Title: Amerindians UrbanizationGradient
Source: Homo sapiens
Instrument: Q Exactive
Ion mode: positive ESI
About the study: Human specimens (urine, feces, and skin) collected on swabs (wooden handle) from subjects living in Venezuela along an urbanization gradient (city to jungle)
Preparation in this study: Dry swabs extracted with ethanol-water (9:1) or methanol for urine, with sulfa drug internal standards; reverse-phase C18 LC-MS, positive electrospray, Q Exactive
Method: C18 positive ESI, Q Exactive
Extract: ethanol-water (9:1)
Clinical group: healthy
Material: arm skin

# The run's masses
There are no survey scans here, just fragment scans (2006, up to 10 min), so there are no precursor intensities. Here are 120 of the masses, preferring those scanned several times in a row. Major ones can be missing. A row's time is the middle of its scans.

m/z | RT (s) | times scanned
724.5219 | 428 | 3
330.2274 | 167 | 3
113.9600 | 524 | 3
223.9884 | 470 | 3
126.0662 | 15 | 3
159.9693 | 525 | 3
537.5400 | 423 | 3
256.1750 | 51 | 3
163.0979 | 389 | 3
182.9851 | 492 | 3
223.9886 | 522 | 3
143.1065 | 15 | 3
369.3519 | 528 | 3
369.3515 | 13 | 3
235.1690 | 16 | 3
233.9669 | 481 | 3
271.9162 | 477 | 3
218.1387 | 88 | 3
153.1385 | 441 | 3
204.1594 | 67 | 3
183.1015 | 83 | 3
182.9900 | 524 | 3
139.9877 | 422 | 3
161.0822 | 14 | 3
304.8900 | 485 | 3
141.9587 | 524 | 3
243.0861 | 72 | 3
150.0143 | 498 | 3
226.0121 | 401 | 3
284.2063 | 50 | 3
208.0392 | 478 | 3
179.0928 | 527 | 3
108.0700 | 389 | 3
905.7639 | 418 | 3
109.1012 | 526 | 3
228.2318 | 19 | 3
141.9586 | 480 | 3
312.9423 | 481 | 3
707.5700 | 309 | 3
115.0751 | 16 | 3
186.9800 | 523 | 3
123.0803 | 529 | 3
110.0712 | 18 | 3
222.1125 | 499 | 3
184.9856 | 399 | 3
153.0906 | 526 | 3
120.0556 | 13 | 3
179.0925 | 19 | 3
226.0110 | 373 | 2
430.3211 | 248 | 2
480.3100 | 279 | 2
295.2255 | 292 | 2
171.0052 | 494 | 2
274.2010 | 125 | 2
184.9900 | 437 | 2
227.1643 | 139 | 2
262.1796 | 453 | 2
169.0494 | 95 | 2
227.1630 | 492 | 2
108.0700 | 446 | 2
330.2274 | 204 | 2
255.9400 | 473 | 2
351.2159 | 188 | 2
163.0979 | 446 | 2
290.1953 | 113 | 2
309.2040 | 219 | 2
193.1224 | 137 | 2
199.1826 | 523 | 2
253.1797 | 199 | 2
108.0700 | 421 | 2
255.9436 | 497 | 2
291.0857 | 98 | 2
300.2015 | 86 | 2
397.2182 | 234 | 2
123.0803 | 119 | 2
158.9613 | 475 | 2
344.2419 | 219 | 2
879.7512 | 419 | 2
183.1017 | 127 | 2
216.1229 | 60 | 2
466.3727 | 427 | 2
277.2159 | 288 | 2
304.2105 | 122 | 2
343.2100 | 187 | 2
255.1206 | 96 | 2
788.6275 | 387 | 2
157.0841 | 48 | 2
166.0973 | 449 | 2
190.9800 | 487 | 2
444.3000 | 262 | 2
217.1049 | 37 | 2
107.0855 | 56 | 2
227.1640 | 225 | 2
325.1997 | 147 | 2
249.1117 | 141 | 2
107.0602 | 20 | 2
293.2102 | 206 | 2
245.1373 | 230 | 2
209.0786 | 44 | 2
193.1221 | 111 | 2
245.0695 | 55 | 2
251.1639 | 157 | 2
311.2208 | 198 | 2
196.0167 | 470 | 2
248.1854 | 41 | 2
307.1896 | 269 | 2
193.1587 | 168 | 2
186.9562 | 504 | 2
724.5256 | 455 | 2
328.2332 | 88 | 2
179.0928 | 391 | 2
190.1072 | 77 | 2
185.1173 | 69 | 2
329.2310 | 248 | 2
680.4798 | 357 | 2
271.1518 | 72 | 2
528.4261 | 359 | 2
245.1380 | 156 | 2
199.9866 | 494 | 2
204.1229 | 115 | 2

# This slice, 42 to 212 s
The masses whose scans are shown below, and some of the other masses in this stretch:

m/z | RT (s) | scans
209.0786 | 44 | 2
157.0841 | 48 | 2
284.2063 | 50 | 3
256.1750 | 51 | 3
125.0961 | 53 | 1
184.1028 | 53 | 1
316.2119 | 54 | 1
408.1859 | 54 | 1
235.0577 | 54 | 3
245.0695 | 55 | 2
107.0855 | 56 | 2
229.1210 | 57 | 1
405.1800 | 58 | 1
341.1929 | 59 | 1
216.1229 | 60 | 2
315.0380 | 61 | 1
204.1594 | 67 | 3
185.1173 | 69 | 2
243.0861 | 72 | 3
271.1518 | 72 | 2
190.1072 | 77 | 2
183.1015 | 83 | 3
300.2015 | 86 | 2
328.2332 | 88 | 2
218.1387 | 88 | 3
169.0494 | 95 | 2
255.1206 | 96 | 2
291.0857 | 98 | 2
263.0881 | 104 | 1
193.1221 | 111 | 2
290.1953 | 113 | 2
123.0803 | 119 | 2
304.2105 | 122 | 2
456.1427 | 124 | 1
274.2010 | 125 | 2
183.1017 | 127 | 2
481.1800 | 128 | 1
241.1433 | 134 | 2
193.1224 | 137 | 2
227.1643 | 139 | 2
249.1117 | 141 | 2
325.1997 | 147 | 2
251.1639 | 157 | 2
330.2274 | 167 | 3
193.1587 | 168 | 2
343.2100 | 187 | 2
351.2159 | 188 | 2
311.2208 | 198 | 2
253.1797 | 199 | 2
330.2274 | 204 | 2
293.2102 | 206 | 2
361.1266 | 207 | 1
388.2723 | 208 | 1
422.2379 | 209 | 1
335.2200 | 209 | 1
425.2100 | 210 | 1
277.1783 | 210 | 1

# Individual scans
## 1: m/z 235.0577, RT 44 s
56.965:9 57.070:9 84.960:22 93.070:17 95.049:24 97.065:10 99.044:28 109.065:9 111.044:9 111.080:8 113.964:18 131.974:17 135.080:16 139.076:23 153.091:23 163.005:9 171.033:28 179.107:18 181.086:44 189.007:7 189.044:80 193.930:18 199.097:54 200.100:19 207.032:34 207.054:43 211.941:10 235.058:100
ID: Best ion formula, uncertain: C10H12NaO5+. A better scan would help confirm this. Some main peaks are unassigned, so the spectrum may be mixed.

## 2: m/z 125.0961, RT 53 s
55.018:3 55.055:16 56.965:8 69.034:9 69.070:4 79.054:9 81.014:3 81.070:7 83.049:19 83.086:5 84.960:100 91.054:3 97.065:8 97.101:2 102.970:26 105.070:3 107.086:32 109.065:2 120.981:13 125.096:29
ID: Best ion formula, uncertain: C8H13O+. May be an in-source fragment. Some main peaks are unassigned, so the spectrum may be mixed.

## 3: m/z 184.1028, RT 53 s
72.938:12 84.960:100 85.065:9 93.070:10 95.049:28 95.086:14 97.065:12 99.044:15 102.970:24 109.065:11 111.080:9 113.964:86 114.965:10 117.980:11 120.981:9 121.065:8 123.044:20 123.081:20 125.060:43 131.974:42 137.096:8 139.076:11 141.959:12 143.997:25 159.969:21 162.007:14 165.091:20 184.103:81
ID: Formula: undetermined. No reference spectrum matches.

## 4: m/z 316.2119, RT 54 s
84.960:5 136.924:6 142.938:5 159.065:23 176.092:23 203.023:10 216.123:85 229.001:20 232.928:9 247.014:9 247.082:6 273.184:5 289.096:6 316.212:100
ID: Likely formula C16H29NO5 ([M+H]+, ion C16H30NO5+). A better scan would help confirm this.
Candidates for C16H29NO5 [M+H]+, with the chance of each: COC(=O)CCC(=O)OCCN1C(C)(C)CC(O)CC1(C)C (0.28); C=C(CC(=O)OC)OOCCN1C(C)(C)CC(O)CC1(C)C (0.17); none of these (0.55)
Peak assignments: m/z 316.212 precursor; m/z 216.123 C10H18NO4+ (loss of C6H12O); m/z 176.092 C7H14NO4+ (loss of C9H16O); m/z 159.065 C7H11O4+ (loss of C9H19NO)

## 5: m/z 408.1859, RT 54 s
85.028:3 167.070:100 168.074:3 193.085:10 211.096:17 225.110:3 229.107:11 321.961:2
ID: Tentatively COc1cc(CC(O)CO)cc(OC)c1OC1OC(CO)C(O)C(O)C1O or a related isomer (C17H26O10, [M+NH4]+).
Peak assignments: m/z 229.107 C11H17O5+ (loss of C6H13NO5); m/z 211.096 C11H15O4+ (loss of C6H15NO6); m/z 167.070 C9H11O3+

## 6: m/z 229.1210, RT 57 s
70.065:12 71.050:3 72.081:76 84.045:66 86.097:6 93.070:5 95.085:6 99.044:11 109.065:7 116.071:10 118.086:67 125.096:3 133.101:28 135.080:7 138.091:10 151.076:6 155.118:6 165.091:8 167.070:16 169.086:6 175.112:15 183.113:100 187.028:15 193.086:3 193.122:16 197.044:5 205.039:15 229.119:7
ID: Low-mass fragments fit 109.065 C7H9O+, 95.085 C7H11+, 93.070 C7H9+, 86.097 C5H12N+, 72.081 C4H10N+, 70.065 C4H8N+. Formula: undetermined. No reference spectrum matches.

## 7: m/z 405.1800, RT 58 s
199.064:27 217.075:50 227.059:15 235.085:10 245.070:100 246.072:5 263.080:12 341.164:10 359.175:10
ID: Losses from the precursor: CH2O2 to 359.175. Ranked ion formulas (unconfirmed): C16H29N4O6S+, score 0.19. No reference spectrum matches.

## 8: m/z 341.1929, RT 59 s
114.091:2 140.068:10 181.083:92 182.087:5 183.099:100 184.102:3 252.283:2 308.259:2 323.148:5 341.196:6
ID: Formula: undetermined. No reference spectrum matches.

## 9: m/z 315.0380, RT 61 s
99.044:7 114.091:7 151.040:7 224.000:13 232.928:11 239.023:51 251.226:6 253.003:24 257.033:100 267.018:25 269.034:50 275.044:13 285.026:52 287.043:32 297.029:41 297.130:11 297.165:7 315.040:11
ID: Losses from the precursor: H2O to 297.029, CO to 287.043, CH2O2 to 269.034. Low-mass fragments fit 99.044 C5H7O2+. Ranked ion formulas (unconfirmed): C12H12ClN2O6+, score 0.42; C9H15O10S+, score 0.20. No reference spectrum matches.

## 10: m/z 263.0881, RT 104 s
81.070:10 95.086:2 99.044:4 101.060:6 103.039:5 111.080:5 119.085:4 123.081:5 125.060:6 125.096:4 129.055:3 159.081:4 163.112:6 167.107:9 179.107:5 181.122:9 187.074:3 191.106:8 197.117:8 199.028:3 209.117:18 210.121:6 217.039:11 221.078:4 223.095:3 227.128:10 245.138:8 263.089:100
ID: Best ion formula, uncertain: C12H16NaO5+. A better scan would help confirm this.
Peak assignments: m/z 263.089 precursor; m/z 221.078 C10H14NaO4+ (loss of C2H2O); m/z 187.074 C10H12NaO2+ (loss of C2H4O3); m/z 179.107 C11H15O2+ (loss of CHNaO3); m/z 167.107 C10H15O2+ (loss of C2HNaO3); m/z 159.081 C11H11O+; m/z 129.055 C6H9O3+ (loss of C6H7NaO2); m/z 125.060 C7H9O2+ (loss of C5H7NaO3); m/z 119.085 C9H11+ (loss of C3H5NaO5); m/z 111.080 C7H11O+ (loss of C5H5NaO4); m/z 103.039 C4H7O3+ (loss of C8H9NaO2); m/z 101.060 C5H9O2+ (loss of C7H7NaO3); m/z 99.044 C5H7O2+ (loss of C7H9NaO3); m/z 95.086 C7H11+ (loss of C5H5NaO5); m/z 81.070 C6H9+ (loss of C6H7NaO5)

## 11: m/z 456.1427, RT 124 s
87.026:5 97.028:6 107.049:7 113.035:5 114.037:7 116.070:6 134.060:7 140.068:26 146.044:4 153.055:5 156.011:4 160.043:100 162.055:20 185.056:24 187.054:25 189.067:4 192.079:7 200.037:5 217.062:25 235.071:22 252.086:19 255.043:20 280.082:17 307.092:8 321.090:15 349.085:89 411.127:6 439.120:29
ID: Best ion formula, uncertain: C19H26N3O8S+.
Peak assignments: m/z 439.120 C19H23N2O8S+ (loss of NH3); m/z 349.085 C16H17N2O5S+ (loss of C3H9NO3); m/z 321.090 C15H17N2O4S+ (loss of C4H9NO4); m/z 307.092 C14H15N2O6+ (loss of C5H11NO2S); m/z 280.082 C13H14NO6+ (loss of C6H12N2O2S); m/z 255.043 C10H11N2O4S+; m/z 252.086 C12H14NO5+; m/z 235.071 C11H11N2O4+; m/z 217.062 C11H9N2O3+; m/z 185.056 C7H9N2O4+; m/z 162.055 C9H8NO2+; m/z 160.043 C6H10NO2S+; m/z 156.011 C6H6NO2S+; m/z 153.055 C8H9O3+; m/z 146.044 C5H8NO4+; m/z 134.060 C8H8NO+; m/z 116.070 C5H10NO2+; m/z 114.037 C5H8NS+; m/z 113.035 C4H5N2O2+; m/z 107.049 C7H7O+; m/z 97.028 C5H5O2+; m/z 87.026 C4H7S+

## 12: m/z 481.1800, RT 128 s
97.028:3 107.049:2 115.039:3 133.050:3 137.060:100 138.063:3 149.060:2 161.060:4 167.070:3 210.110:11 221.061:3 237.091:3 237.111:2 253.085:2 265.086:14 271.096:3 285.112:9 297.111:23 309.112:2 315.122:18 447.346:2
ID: Ranked ion formulas (unconfirmed): C22H29N2O10+, score 0.12. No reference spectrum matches.

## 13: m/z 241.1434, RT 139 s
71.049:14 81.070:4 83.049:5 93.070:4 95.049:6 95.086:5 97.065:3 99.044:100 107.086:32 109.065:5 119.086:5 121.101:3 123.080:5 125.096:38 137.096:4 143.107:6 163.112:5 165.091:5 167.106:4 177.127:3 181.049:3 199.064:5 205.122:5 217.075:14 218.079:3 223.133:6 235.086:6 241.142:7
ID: Ion formula C13H21O4+; adduct and structure open.
Peak assignments: m/z 241.142 precursor; m/z 223.133 C13H19O3+ (loss of H2O); m/z 205.122 C13H17O2+ (loss of 2 H2O); m/z 165.091 C10H13O2+ (loss of C3H8O2); m/z 163.112 C11H15O+ (loss of C2H6O3); m/z 143.107 C8H15O2+ (loss of C5H6O2); m/z 119.086 C9H11+ (loss of C4H10O4); m/z 109.065 C7H9O+ (loss of C6H12O3); m/z 107.086 C8H11+ (loss of C5H10O4); m/z 99.044 C5H7O2+ (loss of C8H14O2); m/z 95.086 C7H11+ (loss of C6H10O4); m/z 95.049 C6H7O+ (loss of C7H14O3); m/z 83.049 C5H7O+ (loss of C8H14O3); m/z 81.070 C6H9+ (loss of C7H12O4); m/z 71.049 C4H7O+ (loss of C9H14O3)

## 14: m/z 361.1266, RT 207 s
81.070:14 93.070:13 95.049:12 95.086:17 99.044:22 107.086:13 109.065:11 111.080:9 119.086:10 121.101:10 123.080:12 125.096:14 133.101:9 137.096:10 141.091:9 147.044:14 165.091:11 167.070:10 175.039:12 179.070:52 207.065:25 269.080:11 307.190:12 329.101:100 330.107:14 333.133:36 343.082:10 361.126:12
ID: Likely formula C19H20O7 ([M+H]+, ion C19H21O7+).
Peak assignments: m/z 361.126 precursor; m/z 333.133 C18H21O6+ (loss of CO); m/z 329.101 C18H17O6+ (loss of CH4O); m/z 269.080 C16H13O4+ (loss of C3H8O3); m/z 207.065 C11H11O4+ (loss of C8H10O3); m/z 179.070 C10H11O3+ (loss of C9H10O4); m/z 175.039 C10H7O3+ (loss of C9H14O4); m/z 167.070 C9H11O3+ (loss of C10H10O4); m/z 165.091 C10H13O2+ (loss of C9H8O5); m/z 147.044 C9H7O2+; m/z 141.091 C8H13O2+; m/z 137.096 C9H13O+; m/z 119.086 C9H11+; m/z 111.080 C7H11O+; m/z 109.065 C7H9O+; m/z 107.086 C8H11+; m/z 99.044 C5H7O2+; m/z 95.086 C7H11+; m/z 95.049 C6H7O+; m/z 93.070 C7H9+; m/z 81.070 C6H9+

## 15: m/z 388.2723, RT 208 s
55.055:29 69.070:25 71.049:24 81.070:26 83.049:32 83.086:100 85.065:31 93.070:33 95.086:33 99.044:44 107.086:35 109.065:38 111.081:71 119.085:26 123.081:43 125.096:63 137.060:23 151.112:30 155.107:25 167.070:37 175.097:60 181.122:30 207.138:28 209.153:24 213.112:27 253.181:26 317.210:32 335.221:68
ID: Low-mass fragments fit 151.112 C10H15O+, 119.085 C9H11+, 111.081 C7H11O+, 107.086 C8H11+, 95.086 C7H11+, 93.070 C7H9+, 85.065 C5H9O+, 83.086 C6H11+, 83.049 C5H7O+, 81.070 C6H9+, 71.049 C4H7O+, 69.070 C5H9+, 55.055 C4H7+. Formula: undetermined. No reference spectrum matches.

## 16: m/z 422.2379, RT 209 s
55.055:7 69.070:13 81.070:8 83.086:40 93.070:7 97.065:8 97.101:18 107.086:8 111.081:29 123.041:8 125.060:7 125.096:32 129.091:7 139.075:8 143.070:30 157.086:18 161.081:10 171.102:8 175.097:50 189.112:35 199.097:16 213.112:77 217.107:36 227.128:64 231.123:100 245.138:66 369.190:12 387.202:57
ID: Best ion formula, uncertain: C19H36NO9+.
Peak assignments: m/z 387.202 C19H31O8+ (loss of H2O + NH3); m/z 369.190 C19H29O7+ (loss of 2 H2O + NH3); m/z 245.138 C12H21O5+ (loss of C7H15NO4); m/z 231.123 C11H19O5+ (loss of C8H17NO4); m/z 227.128 C12H19O4+ (loss of C7H17NO5); m/z 217.107 C10H17O5+; m/z 213.112 C11H17O4+; m/z 199.097 C10H15O4+; m/z 189.112 C9H17O4+; m/z 175.097 C8H15O4+; m/z 171.102 C9H15O3+; m/z 161.081 C7H13O4+; m/z 157.086 C8H13O3+; m/z 143.070 C7H11O3+; m/z 139.075 C8H11O2+; m/z 129.091 C7H13O2+; m/z 125.060 C7H9O2+; m/z 111.081 C7H11O+; m/z 107.086 C8H11+; m/z 97.101 C7H13+; m/z 97.065 C6H9O+; m/z 93.070 C7H9+; m/z 83.086 C6H11+; m/z 81.070 C6H9+; m/z 69.070 C5H9+; m/z 55.055 C4H7+

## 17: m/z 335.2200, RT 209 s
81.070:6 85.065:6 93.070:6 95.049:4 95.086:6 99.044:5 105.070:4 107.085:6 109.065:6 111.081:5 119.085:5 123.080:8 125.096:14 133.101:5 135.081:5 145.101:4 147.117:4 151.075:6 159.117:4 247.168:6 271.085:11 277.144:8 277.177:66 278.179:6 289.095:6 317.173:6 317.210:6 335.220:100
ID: Low-mass fragments fit 159.117 C12H15+, 147.117 C11H15+, 145.101 C11H13+, 119.085 C9H11+, 111.081 C7H11O+, 107.085 C8H11+, 105.070 C8H9+, 99.044 C5H7O2+, 95.086 C7H11+, 93.070 C7H9+, 85.065 C5H9O+, 81.070 C6H9+. Formula: undetermined. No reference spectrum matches.

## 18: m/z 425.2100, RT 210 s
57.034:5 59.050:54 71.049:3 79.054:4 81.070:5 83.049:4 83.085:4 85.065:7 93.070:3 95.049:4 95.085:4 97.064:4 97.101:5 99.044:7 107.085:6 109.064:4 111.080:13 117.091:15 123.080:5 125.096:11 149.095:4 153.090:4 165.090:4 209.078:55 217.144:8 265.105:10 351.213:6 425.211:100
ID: Low-mass fragments fit 107.085 C8H11+, 97.101 C7H13+, 95.085 C7H11+, 93.070 C7H9+, 85.065 C5H9O+, 83.085 C6H11+, 81.070 C6H9+, 79.054 C6H7+, 71.049 C4H7O+, 59.050 C3H7O+, 57.034 C3H5O+. Formula: undetermined. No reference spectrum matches.

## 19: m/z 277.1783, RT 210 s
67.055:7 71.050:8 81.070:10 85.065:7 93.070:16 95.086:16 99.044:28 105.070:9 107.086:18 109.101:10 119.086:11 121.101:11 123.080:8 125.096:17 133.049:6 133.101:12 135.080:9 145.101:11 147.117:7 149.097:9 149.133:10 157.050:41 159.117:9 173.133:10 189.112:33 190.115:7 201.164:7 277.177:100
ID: Best ion formula, uncertain: C15H26NaO3+.
Peak assignments: m/z 277.177 precursor; m/z 201.164 C15H21+; m/z 173.133 C13H17+; m/z 159.117 C12H15+; m/z 149.133 C11H17+ (loss of C4H9NaO3); m/z 149.097 C10H13O+; m/z 147.117 C11H15+; m/z 145.101 C11H13+; m/z 135.080 C9H11O+; m/z 119.086 C9H11+; m/z 109.101 C8H13+ (loss of C7H13NaO3); m/z 107.086 C8H11+ (loss of C7H15NaO3); m/z 105.070 C8H9+; m/z 99.044 C5H7O2+ (loss of C10H19NaO); m/z 95.086 C7H11+ (loss of C8H15NaO3); m/z 93.070 C7H9+ (loss of C8H17NaO3); m/z 85.065 C5H9O+ (loss of C10H17NaO2); m/z 81.070 C6H9+ (loss of C9H17NaO3); m/z 71.050 C4H7O+; m/z 67.055 C5H7+

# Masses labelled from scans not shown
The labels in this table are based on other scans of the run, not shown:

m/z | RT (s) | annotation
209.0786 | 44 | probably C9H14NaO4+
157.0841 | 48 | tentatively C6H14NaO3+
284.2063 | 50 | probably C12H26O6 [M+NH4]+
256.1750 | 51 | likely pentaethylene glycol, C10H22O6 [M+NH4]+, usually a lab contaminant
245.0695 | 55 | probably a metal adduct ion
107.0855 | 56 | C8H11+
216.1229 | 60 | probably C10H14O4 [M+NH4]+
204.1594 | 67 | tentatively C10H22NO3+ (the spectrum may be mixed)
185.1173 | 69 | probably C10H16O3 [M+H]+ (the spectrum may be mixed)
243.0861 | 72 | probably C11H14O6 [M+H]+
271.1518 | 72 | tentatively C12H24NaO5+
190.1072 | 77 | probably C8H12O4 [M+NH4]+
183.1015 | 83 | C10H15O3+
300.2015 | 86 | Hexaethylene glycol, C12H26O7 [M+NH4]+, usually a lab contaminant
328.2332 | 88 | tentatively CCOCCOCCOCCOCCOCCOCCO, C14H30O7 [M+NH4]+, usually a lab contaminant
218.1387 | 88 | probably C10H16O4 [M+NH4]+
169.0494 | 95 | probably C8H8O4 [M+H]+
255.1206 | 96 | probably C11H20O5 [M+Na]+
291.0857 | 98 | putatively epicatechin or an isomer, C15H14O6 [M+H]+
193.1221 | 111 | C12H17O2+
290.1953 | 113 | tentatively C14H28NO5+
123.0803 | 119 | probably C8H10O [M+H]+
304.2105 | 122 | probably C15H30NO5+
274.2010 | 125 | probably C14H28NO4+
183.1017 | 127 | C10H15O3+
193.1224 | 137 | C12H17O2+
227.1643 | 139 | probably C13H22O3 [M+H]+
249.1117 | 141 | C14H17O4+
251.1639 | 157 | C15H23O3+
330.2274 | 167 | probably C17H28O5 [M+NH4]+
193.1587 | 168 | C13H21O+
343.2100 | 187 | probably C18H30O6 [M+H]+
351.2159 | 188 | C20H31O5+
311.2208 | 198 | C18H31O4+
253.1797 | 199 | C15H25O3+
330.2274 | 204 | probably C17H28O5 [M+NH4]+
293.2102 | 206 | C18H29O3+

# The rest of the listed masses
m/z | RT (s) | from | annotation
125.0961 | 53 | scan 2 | tentatively C8H13O+ (the spectrum may be mixed)
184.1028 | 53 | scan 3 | no label
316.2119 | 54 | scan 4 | probably C16H29NO5 [M+H]+
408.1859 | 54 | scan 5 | tentatively COc1cc(CC(O)CO)cc(OC)c1OC1OC(CO)C(O)C(O)C1O or an isomer, C17H26O10 [M+NH4]+
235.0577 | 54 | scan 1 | tentatively C10H12NaO5+ (the spectrum may be mixed)
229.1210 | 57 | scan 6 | no label
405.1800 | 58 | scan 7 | no label
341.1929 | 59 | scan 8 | no label
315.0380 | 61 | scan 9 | no label
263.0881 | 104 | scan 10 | tentatively C12H16NaO5+
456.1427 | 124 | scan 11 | tentatively C19H26N3O8S+
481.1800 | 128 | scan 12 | no label
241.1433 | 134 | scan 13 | C13H21O4+
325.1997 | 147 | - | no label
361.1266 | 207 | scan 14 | probably C19H20O7 [M+H]+
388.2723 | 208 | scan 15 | no label
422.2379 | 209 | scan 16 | tentatively C19H36NO9+
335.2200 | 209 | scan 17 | no label
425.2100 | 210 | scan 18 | no label
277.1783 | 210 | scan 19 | tentatively C15H26NaO3+